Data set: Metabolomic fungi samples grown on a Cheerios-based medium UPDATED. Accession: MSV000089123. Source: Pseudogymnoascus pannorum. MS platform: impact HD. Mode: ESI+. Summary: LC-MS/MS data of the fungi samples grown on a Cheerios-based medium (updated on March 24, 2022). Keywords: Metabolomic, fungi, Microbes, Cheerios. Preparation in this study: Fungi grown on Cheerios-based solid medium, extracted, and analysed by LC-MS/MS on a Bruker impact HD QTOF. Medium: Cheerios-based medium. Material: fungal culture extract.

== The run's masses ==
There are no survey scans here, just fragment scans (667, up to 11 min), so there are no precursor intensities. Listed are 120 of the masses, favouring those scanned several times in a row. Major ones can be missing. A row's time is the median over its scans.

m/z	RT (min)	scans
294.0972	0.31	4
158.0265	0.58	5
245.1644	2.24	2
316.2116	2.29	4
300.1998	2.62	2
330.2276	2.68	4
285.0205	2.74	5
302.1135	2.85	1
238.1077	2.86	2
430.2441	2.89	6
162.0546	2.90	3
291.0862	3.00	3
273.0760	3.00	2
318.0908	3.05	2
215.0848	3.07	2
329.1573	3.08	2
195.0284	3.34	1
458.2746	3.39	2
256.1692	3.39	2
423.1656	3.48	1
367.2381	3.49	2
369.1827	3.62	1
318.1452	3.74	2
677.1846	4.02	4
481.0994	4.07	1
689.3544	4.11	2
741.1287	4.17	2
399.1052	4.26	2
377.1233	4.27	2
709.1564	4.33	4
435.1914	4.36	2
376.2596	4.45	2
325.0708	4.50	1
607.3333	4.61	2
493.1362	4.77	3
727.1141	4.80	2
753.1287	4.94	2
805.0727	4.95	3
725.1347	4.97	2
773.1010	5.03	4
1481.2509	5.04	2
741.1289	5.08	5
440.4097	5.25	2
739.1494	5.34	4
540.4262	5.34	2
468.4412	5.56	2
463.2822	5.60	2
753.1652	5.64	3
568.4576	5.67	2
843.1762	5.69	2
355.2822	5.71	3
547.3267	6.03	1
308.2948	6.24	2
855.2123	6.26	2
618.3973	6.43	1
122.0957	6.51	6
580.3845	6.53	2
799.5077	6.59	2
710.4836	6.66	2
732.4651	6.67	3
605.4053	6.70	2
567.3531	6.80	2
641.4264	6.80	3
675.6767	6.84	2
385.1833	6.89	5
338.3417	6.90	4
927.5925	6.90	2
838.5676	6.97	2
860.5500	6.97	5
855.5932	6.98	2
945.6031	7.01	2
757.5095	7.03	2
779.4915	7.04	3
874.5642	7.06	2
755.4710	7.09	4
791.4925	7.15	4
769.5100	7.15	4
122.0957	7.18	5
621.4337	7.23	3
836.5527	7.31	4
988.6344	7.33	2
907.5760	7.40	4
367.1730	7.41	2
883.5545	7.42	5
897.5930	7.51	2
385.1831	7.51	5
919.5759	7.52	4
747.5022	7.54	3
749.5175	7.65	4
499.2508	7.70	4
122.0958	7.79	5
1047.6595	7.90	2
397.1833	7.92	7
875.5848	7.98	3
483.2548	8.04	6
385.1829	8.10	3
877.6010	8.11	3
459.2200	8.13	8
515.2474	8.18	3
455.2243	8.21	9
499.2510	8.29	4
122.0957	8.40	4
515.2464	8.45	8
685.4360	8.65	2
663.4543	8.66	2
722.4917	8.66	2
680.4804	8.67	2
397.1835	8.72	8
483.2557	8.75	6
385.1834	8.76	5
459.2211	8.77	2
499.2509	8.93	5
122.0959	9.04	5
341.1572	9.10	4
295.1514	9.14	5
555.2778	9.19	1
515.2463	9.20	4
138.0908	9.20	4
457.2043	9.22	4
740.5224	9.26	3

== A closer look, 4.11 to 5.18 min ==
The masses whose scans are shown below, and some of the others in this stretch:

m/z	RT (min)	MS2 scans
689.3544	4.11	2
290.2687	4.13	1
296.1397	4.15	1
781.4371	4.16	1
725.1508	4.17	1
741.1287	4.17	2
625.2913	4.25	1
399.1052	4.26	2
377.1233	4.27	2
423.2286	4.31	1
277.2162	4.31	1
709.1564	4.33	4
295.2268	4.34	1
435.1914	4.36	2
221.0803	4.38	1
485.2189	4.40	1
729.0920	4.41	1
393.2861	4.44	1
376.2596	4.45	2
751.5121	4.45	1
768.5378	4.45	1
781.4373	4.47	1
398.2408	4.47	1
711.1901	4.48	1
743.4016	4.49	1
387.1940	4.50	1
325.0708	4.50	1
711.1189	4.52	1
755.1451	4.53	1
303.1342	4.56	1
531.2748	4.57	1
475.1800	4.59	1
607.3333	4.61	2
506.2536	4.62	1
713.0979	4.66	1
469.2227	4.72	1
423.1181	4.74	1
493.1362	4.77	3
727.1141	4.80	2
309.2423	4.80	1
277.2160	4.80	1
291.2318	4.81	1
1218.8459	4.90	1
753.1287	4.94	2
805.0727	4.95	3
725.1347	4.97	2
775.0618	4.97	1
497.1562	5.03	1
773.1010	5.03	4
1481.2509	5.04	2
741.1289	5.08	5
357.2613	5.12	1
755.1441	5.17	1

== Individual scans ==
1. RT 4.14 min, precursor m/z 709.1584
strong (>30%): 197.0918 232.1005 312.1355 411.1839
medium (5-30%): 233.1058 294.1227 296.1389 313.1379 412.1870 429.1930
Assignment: Ion formula probably C32H33N6O7S3+.
Annotated peaks: m/z 197.0918 C9H13N2O3+ | m/z 296.1389 C17H18N3O2+ | m/z 411.1839 C22H27N4O2S+

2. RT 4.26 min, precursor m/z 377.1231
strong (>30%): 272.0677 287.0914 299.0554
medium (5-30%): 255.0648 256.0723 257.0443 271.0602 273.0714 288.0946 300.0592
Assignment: Ion C19H21O8+, likely [M+H]+ of C19H20O8; structure open. Class: Benzene and substituted derivatives.
Chance of each structure for C19H20O8 [M+H]+: Ethyl Asterrate, CCOC(=O)c1c(O)cc(C)cc1Oc1c(OC)cc(O)cc1C(=O)OC (46%) | Pestalotione D, CCOC(=O)c1c(O)cc(C)cc1Oc1c(O)cc(OC)cc1C(=O)OC (6%) | none of these (48%)
Annotated peaks: m/z 255.0648 C15H11O4+ | m/z 257.0443 C14H9O5+ | m/z 271.0602 C15H11O5+ | m/z 272.0677 C15H12O5+• | m/z 287.0914 C16H15O5+

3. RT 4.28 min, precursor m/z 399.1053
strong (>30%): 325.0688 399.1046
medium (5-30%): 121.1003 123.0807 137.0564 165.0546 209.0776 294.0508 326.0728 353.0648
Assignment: Appears at about the same time as scan 2, and together they fit one molecule, C19H20O8, as [M+H]+ there and [M+Na]+ here. The ion is then C19H20NaO8+.
Annotated peaks: m/z 121.1003 C9H13+ | m/z 137.0564 C6H10NaO2+ | m/z 165.0546 C9H9O3+ | m/z 209.0776 C9H14NaO4+ | m/z 294.0508 C17H10O5+• | m/z 325.0688 C18H13O6+ | m/z 399.1046 C19H20NaO8+ precursor

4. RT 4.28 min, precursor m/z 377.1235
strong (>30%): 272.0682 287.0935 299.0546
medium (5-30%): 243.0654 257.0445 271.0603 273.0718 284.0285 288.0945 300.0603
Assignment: Ion C19H21O8+, likely [M+H]+ of C19H20O8; structure open.

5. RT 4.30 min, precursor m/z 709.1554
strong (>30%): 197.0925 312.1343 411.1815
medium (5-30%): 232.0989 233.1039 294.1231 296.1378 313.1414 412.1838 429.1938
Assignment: Ion formula probably C32H33N6O7S3+.
Annotated peaks: m/z 232.0989 C10H18NO3S+ | m/z 233.1039 C13H15NO3+•

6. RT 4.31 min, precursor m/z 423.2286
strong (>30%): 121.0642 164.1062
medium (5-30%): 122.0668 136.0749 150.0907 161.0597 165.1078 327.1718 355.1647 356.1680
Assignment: [M+H]+ of C25H30N2O4; probably Alternarizine B, COc1ccc(CC2C(=O)NC(Cc3ccc(OCC=C(C)C)cc3)C(=O)N2C)cc1 or a near isomer.
Annotated peaks: m/z 121.0642 C8H9O+ | m/z 136.0749 C8H10NO+ | m/z 150.0907 C9H12NO+ | m/z 161.0597 C10H9O2+ | m/z 164.1062 C10H14NO+ | m/z 355.1647 C20H23N2O4+

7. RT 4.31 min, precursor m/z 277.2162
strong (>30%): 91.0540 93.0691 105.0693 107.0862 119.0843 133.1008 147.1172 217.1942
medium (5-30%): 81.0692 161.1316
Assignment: Composition C18H29O2+; not identified further.
Annotated peaks: m/z 81.0692 C6H9+ | m/z 91.0540 C7H7+ | m/z 93.0691 C7H9+ | m/z 105.0693 C8H9+ | m/z 107.0862 C8H11+ | m/z 119.0843 C9H11+ | m/z 133.1008 C10H13+ | m/z 147.1172 C11H15+ | m/z 161.1316 C12H17+ | m/z 217.1942 C16H25+

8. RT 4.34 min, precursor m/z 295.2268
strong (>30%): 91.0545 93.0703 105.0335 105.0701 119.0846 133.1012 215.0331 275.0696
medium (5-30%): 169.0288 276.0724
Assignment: Ion formula probably C18H31O3+.
Annotated peaks: m/z 91.0545 C7H7+ | m/z 93.0703 C7H9+ | m/z 105.0335 C7H5O+ | m/z 105.0701 C8H9+ | m/z 119.0846 C9H11+ | m/z 133.1012 C10H13+

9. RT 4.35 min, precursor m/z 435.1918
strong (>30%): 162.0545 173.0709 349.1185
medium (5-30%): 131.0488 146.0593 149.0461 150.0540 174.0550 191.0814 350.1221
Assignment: Composition C25H27N2O5+; not identified further.
Annotated peaks: m/z 131.0488 C9H7O+ | m/z 146.0593 C9H8NO+ | m/z 149.0461 C8H7NO2+• | m/z 150.0540 C8H8NO2+ | m/z 162.0545 C9H8NO2+ | m/z 173.0709 C10H9N2O+ | m/z 174.0550 C10H8NO2+ | m/z 191.0814 C10H11N2O2+

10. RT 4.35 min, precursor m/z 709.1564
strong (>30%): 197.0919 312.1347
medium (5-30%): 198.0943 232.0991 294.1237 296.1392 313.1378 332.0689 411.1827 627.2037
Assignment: Ion formula probably C32H33N6O7S3+.
Annotated peaks: m/z 197.0919 C9H13N2O3+ | m/z 232.0991 C10H18NO3S+

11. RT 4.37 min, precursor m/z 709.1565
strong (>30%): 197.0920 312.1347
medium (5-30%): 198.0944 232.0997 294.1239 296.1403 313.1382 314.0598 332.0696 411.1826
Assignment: Ion formula probably C32H33N6O7S3+.
Annotated peaks: m/z 197.0920 C9H13N2O3+ | m/z 232.0997 C10H18NO3S+

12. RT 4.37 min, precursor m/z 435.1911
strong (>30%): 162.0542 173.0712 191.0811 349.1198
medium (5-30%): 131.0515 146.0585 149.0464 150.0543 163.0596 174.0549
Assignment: Composition C25H27N2O5+; not identified further. Class: Carboxylic acids and derivatives.
Annotated peaks: m/z 149.0464 C8H7NO2+• | m/z 150.0543 C8H8NO2+ | m/z 162.0542 C9H8NO2+ | m/z 173.0712 C10H9N2O+ | m/z 174.0549 C10H8NO2+ | m/z 191.0811 C10H11N2O2+

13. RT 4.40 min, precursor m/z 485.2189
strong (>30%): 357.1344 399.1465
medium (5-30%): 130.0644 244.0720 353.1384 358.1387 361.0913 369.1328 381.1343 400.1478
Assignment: Ion C28H29N4O4+, likely [M+H]+ of C28H28N4O4; structure open. Class: Indoles and derivatives.
Chance of each structure for C28H28N4O4 [M+H]+: 5-N-Acetyl-15b-hydroxyardeemin, C=CC(C)(C)C12CC3(O)c4nc5ccccc5c(=O)n4C(C)C(=O)N3C1N(C(C)=O)c1ccccc12 (49%) | 5-N-acetyl-16alpha-hydroxyardeemin, C=CC(C)(C)C12c3ccccc3N(C(C)=O)C1N1C(=O)C(C)n3c(nc4ccccc4c3=O)C1C2O (14%) | none of these (37%)
Annotated peaks: m/z 130.0644 C9H8N+ | m/z 353.1384 C22H17N4O+ | m/z 357.1344 C21H17N4O2+ | m/z 361.0913 C19H13N4O4+ | m/z 369.1328 C22H17N4O2+ | m/z 381.1343 C23H17N4O2+

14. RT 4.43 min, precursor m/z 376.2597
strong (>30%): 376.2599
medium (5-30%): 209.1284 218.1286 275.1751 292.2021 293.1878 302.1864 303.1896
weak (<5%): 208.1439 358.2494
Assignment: Composition C21H34N3O3+; not identified further. Class: Benzene and substituted derivatives.
Annotated peaks: m/z 208.1439 C11H18N3O+ | m/z 209.1284 C11H17N2O2+ | m/z 218.1286 C12H16N3O+ | m/z 275.1751 C16H23N2O2+ | m/z 292.2021 C18H28O3+• | m/z 293.1878 C19H23N3+• | m/z 302.1864 C19H26O3+• | m/z 376.2599 C21H34N3O3+ precursor

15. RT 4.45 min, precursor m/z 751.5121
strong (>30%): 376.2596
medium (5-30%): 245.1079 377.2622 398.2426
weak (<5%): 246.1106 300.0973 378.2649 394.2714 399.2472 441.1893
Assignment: [2M+H]+ of C21H33N3O3; best candidate, uncertain: CC(C)(C)C(=O)Nc1cc(NC(=O)C(C)(C)C)cc(NC(=O)C(C)(C)C)c1. This ion alone may not settle the call.
Annotated peaks: m/z 398.2426 C23H32N3O3+

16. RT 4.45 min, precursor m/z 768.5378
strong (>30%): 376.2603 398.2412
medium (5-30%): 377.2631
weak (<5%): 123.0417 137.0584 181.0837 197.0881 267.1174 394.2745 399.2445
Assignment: Comes out with scan 15, and the two masses fit one molecule, C21H33N3O3, as [2M+H]+ there and [2M+NH4]+ here. [2M+NH4]+ of C21H33N3O3; best candidate, uncertain: CC(C)(C)C(=O)Nc1cc(NC(=O)C(C)(C)C)cc(NC(=O)C(C)(C)C)c1. Class: Benzene and substituted derivatives. This ion alone may not settle the call.

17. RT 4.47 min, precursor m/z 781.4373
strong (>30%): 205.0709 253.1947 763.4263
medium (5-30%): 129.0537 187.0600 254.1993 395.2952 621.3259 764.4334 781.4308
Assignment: Ion C41H65O14+, likely [M+H]+ of C41H64O14; structure open. Class: Steroids and steroid derivatives.
Annotated peaks: m/z 129.0537 C6H9O3+ | m/z 187.0600 C8H11O5+ | m/z 205.0709 C8H13O6+ | m/z 253.1947 C19H25+ | m/z 621.3259 C33H49O11+ | m/z 763.4263 C41H63O13+ | m/z 764.4334 C41H64O13+• | m/z 781.4308 C41H65O14+ precursor

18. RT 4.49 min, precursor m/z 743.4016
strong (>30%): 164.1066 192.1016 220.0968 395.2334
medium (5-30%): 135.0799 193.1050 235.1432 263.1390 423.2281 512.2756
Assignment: Ion formula probably C42H55N4O8+.
Annotated peaks: m/z 135.0799 C9H11O+ | m/z 164.1066 C10H14NO+ | m/z 192.1016 C11H14NO2+ | m/z 220.0968 C12H14NO3+ | m/z 235.1432 C13H19N2O2+ | m/z 263.1390 C14H19N2O3+ | m/z 395.2334 C27H29N3+• | m/z 423.2281 C28H29N3O+•

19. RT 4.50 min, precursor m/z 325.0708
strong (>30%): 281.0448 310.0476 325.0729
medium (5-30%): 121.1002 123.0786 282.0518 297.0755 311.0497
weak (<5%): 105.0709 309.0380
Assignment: Likely Sterigmatocystin, COc1cc2c(c3oc4cccc(O)c4c(=O)c13)C1C=COC1O2 (C18H12O6, [M+H]+).

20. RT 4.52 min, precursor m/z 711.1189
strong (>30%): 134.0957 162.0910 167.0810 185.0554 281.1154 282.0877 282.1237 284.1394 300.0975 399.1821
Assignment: Fragments with one fitting formula: 167.0810 C8H11N2O2+, 134.0957 C9H12N+.

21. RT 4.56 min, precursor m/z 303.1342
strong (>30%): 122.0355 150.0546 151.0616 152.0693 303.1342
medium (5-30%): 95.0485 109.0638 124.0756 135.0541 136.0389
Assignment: [M+H]+ of C16H18N2O4; a weak lead is bis(2,5-dimethoxyphenyl)diazene, COc1ccc(OC)c(N=Nc2cc(OC)ccc2OC)c1 or something close to it.
Chance of each structure for C16H18N2O4 [M+H]+: bis(2,5-dimethoxyphenyl)diazene, COc1ccc(OC)c(N=Nc2cc(OC)ccc2OC)c1 (39%) | bis(2,4-dimethoxyphenyl)diazene, COc1ccc(N=Nc2ccc(OC)cc2OC)c(OC)c1 (11%) | bis(2,6-dimethoxyphenyl)diazene, COc1cccc(OC)c1N=Nc1c(OC)cccc1OC (3%) | COc1ccc(CO)cc1N=Nc1cc(CO)ccc1OC (3%) | none of these (44%)
Annotated peaks: m/z 95.0485 C6H7O+ | m/z 109.0638 C7H9O+ | m/z 122.0355 C7H6O2+• | m/z 124.0756 C7H10NO+ | m/z 135.0541 C7H7N2O+ | m/z 136.0389 C7H6NO2+ | m/z 150.0546 C8H8NO2+ | m/z 151.0616 C8H9NO2+• | m/z 152.0693 C8H10NO2+ | m/z 303.1342 C16H19N2O4+ precursor

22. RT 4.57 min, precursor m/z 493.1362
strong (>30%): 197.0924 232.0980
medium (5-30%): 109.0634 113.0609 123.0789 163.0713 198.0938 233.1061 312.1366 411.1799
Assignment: Ion formula probably C25H25N4O3S2+.

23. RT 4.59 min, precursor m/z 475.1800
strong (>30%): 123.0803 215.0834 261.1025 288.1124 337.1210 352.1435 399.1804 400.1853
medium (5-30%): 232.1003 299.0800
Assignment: No confident match or formula.

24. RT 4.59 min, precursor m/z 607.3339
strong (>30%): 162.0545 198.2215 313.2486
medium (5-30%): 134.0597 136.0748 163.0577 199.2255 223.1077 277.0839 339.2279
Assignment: Ion formula probably C30H47N4O9+.
Annotated peaks: m/z 134.0597 C8H8NO+ | m/z 136.0748 C8H10NO+ | m/z 162.0545 C9H8NO2+ | m/z 198.2215 C13H28N+ | m/z 223.1077 C11H15N2O3+ | m/z 277.0839 C16H11N3O2+• | m/z 313.2486 C17H33N2O3+ | m/z 339.2279 C18H31N2O4+

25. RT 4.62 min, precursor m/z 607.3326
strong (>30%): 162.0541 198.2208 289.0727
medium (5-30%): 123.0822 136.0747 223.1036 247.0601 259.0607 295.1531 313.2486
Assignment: No confident match or formula.

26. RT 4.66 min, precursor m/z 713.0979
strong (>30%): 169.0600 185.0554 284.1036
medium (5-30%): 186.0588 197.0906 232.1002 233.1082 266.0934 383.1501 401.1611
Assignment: Formula candidates: C20H27N8O17P2+, score 0.34. Fragments with one fitting formula: 169.0600 C7H9N2O3+.

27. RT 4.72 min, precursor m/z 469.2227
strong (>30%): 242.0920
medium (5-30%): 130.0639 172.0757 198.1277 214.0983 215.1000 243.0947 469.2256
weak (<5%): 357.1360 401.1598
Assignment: Ion C28H29N4O3+, likely [M+H]+ of C28H28N4O3; structure open. Class: Indoles and derivatives.
Chance of each structure for C28H28N4O3 [M+H]+: 5-N-Acetylardeemin, C=CC(C)(C)C12CC3c4nc5ccccc5c(=O)n4C(C)C(=O)N3C1N(C(C)=O)c1ccccc12 (49%) | none of these (51%)
Annotated peaks: m/z 130.0639 C9H8N+ | m/z 172.0757 C11H10NO+ | m/z 198.1277 C14H16N+ | m/z 214.0983 C14H14O2+• | m/z 242.0920 C13H12N3O2+ | m/z 469.2256 C28H29N4O3+ precursor

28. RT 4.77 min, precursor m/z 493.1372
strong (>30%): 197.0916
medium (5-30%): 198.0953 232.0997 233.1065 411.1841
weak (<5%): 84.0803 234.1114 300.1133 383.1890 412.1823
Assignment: Ion C25H25N4O3S2+, likely [M+H]+ of C25H24N4O3S2; structure open. Class: Indoles and derivatives.
Chance of each structure for C25H24N4O3S2 [M+H]+: Leptosin D, CC(C)C12SSC3(C(=O)N1C)C(O)C1(c4c[nH]c5ccccc45)c4ccccc4NC1N3C2=O (45%) | none of these (55%)
Annotated peaks: m/z 197.0916 C9H13N2O3+

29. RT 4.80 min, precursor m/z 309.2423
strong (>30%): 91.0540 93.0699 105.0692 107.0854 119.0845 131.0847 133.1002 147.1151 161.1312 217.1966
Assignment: A weak lead: FA 18:3;O methyl ester, C19H32O3, [M+H]+.
Annotated peaks: m/z 91.0540 C7H7+ | m/z 93.0699 C7H9+ | m/z 105.0692 C8H9+ | m/z 107.0854 C8H11+ | m/z 119.0845 C9H11+ | m/z 131.0847 C10H11+ | m/z 133.1002 C10H13+ | m/z 161.1312 C12H17+

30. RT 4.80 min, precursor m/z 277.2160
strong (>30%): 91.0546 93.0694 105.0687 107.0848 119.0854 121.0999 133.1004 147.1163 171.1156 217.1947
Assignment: Composition C18H29O2+; not identified further.
Annotated peaks: m/z 91.0546 C7H7+ | m/z 93.0694 C7H9+ | m/z 105.0687 C8H9+ | m/z 107.0848 C8H11+ | m/z 119.0854 C9H11+ | m/z 121.0999 C9H13+ | m/z 133.1004 C10H13+ | m/z 147.1163 C11H15+ | m/z 217.1947 C16H25+

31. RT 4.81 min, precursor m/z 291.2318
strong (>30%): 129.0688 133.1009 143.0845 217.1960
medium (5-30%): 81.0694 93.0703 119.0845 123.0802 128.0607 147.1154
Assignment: Appears at about the same time as scan 29, and the two masses fit one molecule, C19H32O3, as [M+H]+ there and [M+H-H2O]+ here. So this ion is probably C19H31O2+.
Chance of each structure for C19H30O2 [M+H]+: Dihydrotestosterone, CC12CCC3C(CCC4CC(=O)CCC43C)C1CCC2O (7%) | Androsterone, CC12CCC3C(CCC4CC(O)CCC43C)C1CCC2=O (5%) | none of these (88%)
Annotated peaks: m/z 81.0694 C6H9+ | m/z 93.0703 C7H9+ | m/z 119.0845 C9H11+ | m/z 128.0607 C10H8+• | m/z 129.0688 C10H9+ | m/z 133.1009 C10H13+ | m/z 143.0845 C11H11+ | m/z 147.1154 C11H15+

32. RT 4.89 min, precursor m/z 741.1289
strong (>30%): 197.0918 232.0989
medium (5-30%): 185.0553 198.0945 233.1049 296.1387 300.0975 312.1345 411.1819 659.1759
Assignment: Tentative: Preussiadin A 130040 (C32H32N6O7S4, [M+H]+), CC(C)C12C(=O)N3C4Nc5ccccc5C4(C45c6ccccc6NC4N4C(=O)C6(CO)N(C)C(=O)C4(C5O)S6=S)C(O)C3(C(=O)N1C)S2=S, or a close isomer. Could also be Leptosin C (CC(C)C12SSC3(C(=O)N1C)C(O)C1(C45c6ccccc6NC4N4C(=O)C6(CO)SSC4(C(=O)N6C)C5O)c4ccccc4NC1N3C2=O).

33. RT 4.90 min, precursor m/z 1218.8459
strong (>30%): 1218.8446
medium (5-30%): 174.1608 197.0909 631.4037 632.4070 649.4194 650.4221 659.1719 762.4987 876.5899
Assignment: [M+H]+ of C62H111N11O13; probably Leucinostatin A, CCC(=O)CC(O)CC(C)CC(NC(=O)C1CC(C)CN1C(=O)C=CC(C)CC)C(=O)NC(C(=O)NC(C)(C)C(=O)NC(CC(C)C)C(=O)NC(CC(C)C)C(=O)NC(C)(C)C(=O)NC(C)(C)C(=O)NCCC(=O)NC(C)CN(C)C)C(O)C(C)C or a near isomer. Class: Peptidomimetics.
Chance of each structure for C62H111N11O13 [M+H]+: Leucinostatin A, CCC(=O)CC(O)CC(C)CC(NC(=O)C1CC(C)CN1C(=O)C=CC(C)CC)C(=O)NC(C(=O)NC(C)(C)C(=O)NC(CC(C)C)C(=O)NC(CC(C)C)C(=O)NC(C)(C)C(=O)NC(C)(C)C(=O)NCCC(=O)NC(C)CN(C)C)C(O)C(C)C (41%) | none of these (59%)
Annotated peaks: m/z 197.0909 C9H13N2O3+ | m/z 1218.8446 C62H112N11O13+ precursor

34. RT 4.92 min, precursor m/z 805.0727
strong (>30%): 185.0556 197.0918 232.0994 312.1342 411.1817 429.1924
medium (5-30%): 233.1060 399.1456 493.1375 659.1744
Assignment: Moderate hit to Preussiadin B, CC(C)C12SSC3(C(=O)N1C)C(O)C1(C45c6ccccc6NC4N4C(=O)C6(CO)SSSSC4(C(=O)N6C)C5O)c4ccccc4NC1N3C2=O; C32H32N6O7S6 as [M+H]+. The formula is firmer than the structure.

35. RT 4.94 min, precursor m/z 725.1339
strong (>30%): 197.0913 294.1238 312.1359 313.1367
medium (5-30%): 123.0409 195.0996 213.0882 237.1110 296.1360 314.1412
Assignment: Not annotated.

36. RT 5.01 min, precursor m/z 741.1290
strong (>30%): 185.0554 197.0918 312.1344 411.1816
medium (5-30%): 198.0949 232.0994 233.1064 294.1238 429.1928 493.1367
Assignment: Level 2: Preussiadin A 130040 | C32H32N6O7S4 | [M+H]+ | CC(C)C12C(=O)N3C4Nc5ccccc5C4(C45c6ccccc6NC4N4C(=O)C6(CO)N(C)C(=O)C4(C5O)S6=S)C(O)C3(C(=O)N1C)S2=S The spectrum does not separate it from Leptosin C (CC(C)C12SSC3(C(=O)N1C)C(O)C1(C45c6ccccc6NC4N4C(=O)C6(CO)SSC4(C(=O)N6C)C5O)c4ccccc4NC1N3C2=O).

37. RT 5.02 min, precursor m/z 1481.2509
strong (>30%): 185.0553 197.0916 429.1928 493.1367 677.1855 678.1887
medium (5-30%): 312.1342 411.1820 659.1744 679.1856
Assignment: Comes out with scan 36, and the two masses fit one molecule, C32H32N6O7S4, as [M+H]+ there and [2M+H]+ here. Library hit: Preussiadin A 130040; C32H32N6O7S4; [2M+H]+; CC(C)C12C(=O)N3C4Nc5ccccc5C4(C45c6ccccc6NC4N4C(=O)C6(CO)N(C)C(=O)C4(C5O)S6=S)C(O)C3(C(=O)N1C)S2=S.

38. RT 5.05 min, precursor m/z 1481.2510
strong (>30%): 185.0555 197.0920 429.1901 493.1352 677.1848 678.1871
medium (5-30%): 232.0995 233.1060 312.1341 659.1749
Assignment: Appears at about the same time as scan 36, and together they fit one molecule, C32H32N6O7S4, as [M+H]+ there and [2M+H]+ here. Level 2: Preussiadin A 130040 | C32H32N6O7S4 | [2M+H]+ | CC(C)C12C(=O)N3C4Nc5ccccc5C4(C45c6ccccc6NC4N4C(=O)C6(CO)N(C)C(=O)C4(C5O)S6=S)C(O)C3(C(=O)N1C)S2=S No standard was run, so an isomer is possible.

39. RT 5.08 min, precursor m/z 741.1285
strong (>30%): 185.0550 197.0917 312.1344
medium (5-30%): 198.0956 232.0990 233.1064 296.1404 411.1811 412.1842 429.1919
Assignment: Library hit: Preussiadin A 130040; C32H32N6O7S4; [M+H]+; CC(C)C12C(=O)N3C4Nc5ccccc5C4(C45c6ccccc6NC4N4C(=O)C6(CO)N(C)C(=O)C4(C5O)S6=S)C(O)C3(C(=O)N1C)S2=S. The isomer Leptosin C (CC(C)C12SSC3(C(=O)N1C)C(O)C1(C45c6ccccc6NC4N4C(=O)C6(CO)SSC4(C(=O)N6C)C5O)c4ccccc4NC1N3C2=O) fits about as well. Compound class: Organoheterocyclic compounds / Indoles and derivatives.

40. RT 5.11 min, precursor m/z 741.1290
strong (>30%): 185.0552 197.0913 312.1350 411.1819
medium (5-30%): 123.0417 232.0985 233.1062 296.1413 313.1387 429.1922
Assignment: Formula C32H32N6O7S4, ion [M+H]+. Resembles Preussiadin A 130040 (S1(=S)C2(CO)C(=O)N3C4Nc5ccccc5C4(C45c6ccccc6NC4N4C(=O)C6(C(C)C)N(C)C(=O)C4(C5O)S6=S)C(O)C31C(=O)N2C) but not peak for peak; possibly an isomer. Alternative with the same formula: Leptosin C (CC(C)C12SSC3(C(=O)N1C)C(O)C1(C45c6ccccc6NC4N4C(=O)C6(CO)SSC4(C(=O)N6C)C5O)c4ccccc4NC1N3C2=O).

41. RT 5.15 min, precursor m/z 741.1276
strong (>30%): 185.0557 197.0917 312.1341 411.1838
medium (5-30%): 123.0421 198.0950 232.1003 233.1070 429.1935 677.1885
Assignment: Tentative: Preussiadin A 130040 (C32H32N6O7S4, [M+H]+), CC(C)C12C(=O)N3C4Nc5ccccc5C4(C45c6ccccc6NC4N4C(=O)C6(CO)N(C)C(=O)C4(C5O)S6=S)C(O)C3(C(=O)N1C)S2=S, or a close isomer. The spectrum does not separate it from Leptosin C (CC(C)C12SSC3(C(=O)N1C)C(O)C1(C45c6ccccc6NC4N4C(=O)C6(CO)SSC4(C(=O)N6C)C5O)c4ccccc4NC1N3C2=O). Class: Indoles and derivatives.

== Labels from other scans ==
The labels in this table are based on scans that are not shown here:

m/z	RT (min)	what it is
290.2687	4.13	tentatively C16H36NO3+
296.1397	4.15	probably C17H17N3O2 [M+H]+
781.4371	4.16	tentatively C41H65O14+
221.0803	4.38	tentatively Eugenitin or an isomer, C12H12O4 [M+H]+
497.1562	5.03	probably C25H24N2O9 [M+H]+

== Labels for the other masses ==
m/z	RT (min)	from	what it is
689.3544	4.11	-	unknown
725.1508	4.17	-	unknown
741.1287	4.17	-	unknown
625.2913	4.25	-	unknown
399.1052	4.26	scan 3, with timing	probably [M+Na]+ of the molecule that gives 377.1233 (C19H20O8)
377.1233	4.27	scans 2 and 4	probably C19H20O8 [M+H]+
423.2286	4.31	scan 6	likely Alternarizine B or an isomer, C25H30N2O4 [M+H]+
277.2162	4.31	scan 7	C18H29O2+
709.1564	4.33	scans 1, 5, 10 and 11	tentatively C32H33N6O7S3+
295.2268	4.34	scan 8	tentatively C18H31O3+
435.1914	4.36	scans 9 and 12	C25H27N2O5+
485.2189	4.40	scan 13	probably C28H28N4O4 [M+H]+
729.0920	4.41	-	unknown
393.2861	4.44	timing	probably [M+NH4]+ of the molecule that gives 751.5121 (C21H33N3O3), usually a lab contaminant
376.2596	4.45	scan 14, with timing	probably [M+H]+ of the molecule that gives 751.5121 (C21H33N3O3), usually a lab contaminant
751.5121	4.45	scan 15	tentatively CC(C)(C)C(=O)Nc1cc(NC(=O)C(C)(C)C)cc(NC(=O)C(C)(C)C)c1, C21H33N3O3 [2M+H]+, usually a lab contaminant
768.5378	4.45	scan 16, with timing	probably [2M+NH4]+ of the molecule that gives 751.5121 (C21H33N3O3), usually a lab contaminant
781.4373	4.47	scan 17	probably C41H64O14 [M+H]+
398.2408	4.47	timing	probably [M+Na]+ of the molecule that gives 751.5121 (C21H33N3O3), usually a lab contaminant
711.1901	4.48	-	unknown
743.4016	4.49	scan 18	tentatively C42H55N4O8+
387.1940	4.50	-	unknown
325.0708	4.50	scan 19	likely Sterigmatocystin, C18H12O6 [M+H]+
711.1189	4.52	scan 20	unknown
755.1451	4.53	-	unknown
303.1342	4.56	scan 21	tentatively bis(2,5-dimethoxyphenyl)diazene or an isomer, C16H18N2O4 [M+H]+, usually a lab contaminant
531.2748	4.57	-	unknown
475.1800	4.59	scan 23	unknown
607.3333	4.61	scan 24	tentatively C30H47N4O9+
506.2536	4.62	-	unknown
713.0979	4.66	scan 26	unknown
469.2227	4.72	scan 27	probably C28H28N4O3 [M+H]+
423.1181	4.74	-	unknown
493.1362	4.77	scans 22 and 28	probably C25H24N4O3S2 [M+H]+
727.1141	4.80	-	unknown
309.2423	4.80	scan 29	tentatively FA 18:3;O methyl ester, C19H32O3 [M+H]+
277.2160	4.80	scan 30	C18H29O2+
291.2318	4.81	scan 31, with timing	probably [M+H-H2O]+ of the molecule that gives 309.2423 (tentatively FA 18:3;O methyl ester)
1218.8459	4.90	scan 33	likely Leucinostatin A or an isomer, C62H111N11O13 [M+H]+
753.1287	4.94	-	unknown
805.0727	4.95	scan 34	tentatively Preussiadin B or an isomer, C32H32N6O7S6 [M+H]+
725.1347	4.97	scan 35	unknown
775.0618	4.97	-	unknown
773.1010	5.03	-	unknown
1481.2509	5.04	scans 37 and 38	putatively Preussiadin A 130040, C32H32N6O7S4 [2M+H]+
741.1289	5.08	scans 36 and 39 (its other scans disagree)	putatively Preussiadin A 130040 or an isomer, C32H32N6O7S4 [M+H]+
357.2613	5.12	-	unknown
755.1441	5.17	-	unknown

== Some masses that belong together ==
- At 4.27 min, 2 masses probably come from one molecule, C19H20O8: 377.1233 [M+H]+ and 399.1052 [M+Na]+.
- At 4.45 min, 5 masses probably come from one molecule, tentatively CC(C)(C)C(=O)Nc1cc(NC(=O)C(C)(C)C)cc(NC(=O)C(C)(C)C)c1 (C21H33N3O3), usually a lab contaminant: 751.5121 [2M+H]+, 376.2596 [M+H]+, 398.2408 [M+Na]+, 393.2861 [M+NH4]+ and 768.5378 [2M+NH4]+.
- At 4.80 min, 2 masses probably come from one molecule, tentatively FA 18:3;O methyl ester (C19H32O3): 309.2423 [M+H]+ and 291.2318 [M+H-H2O]+.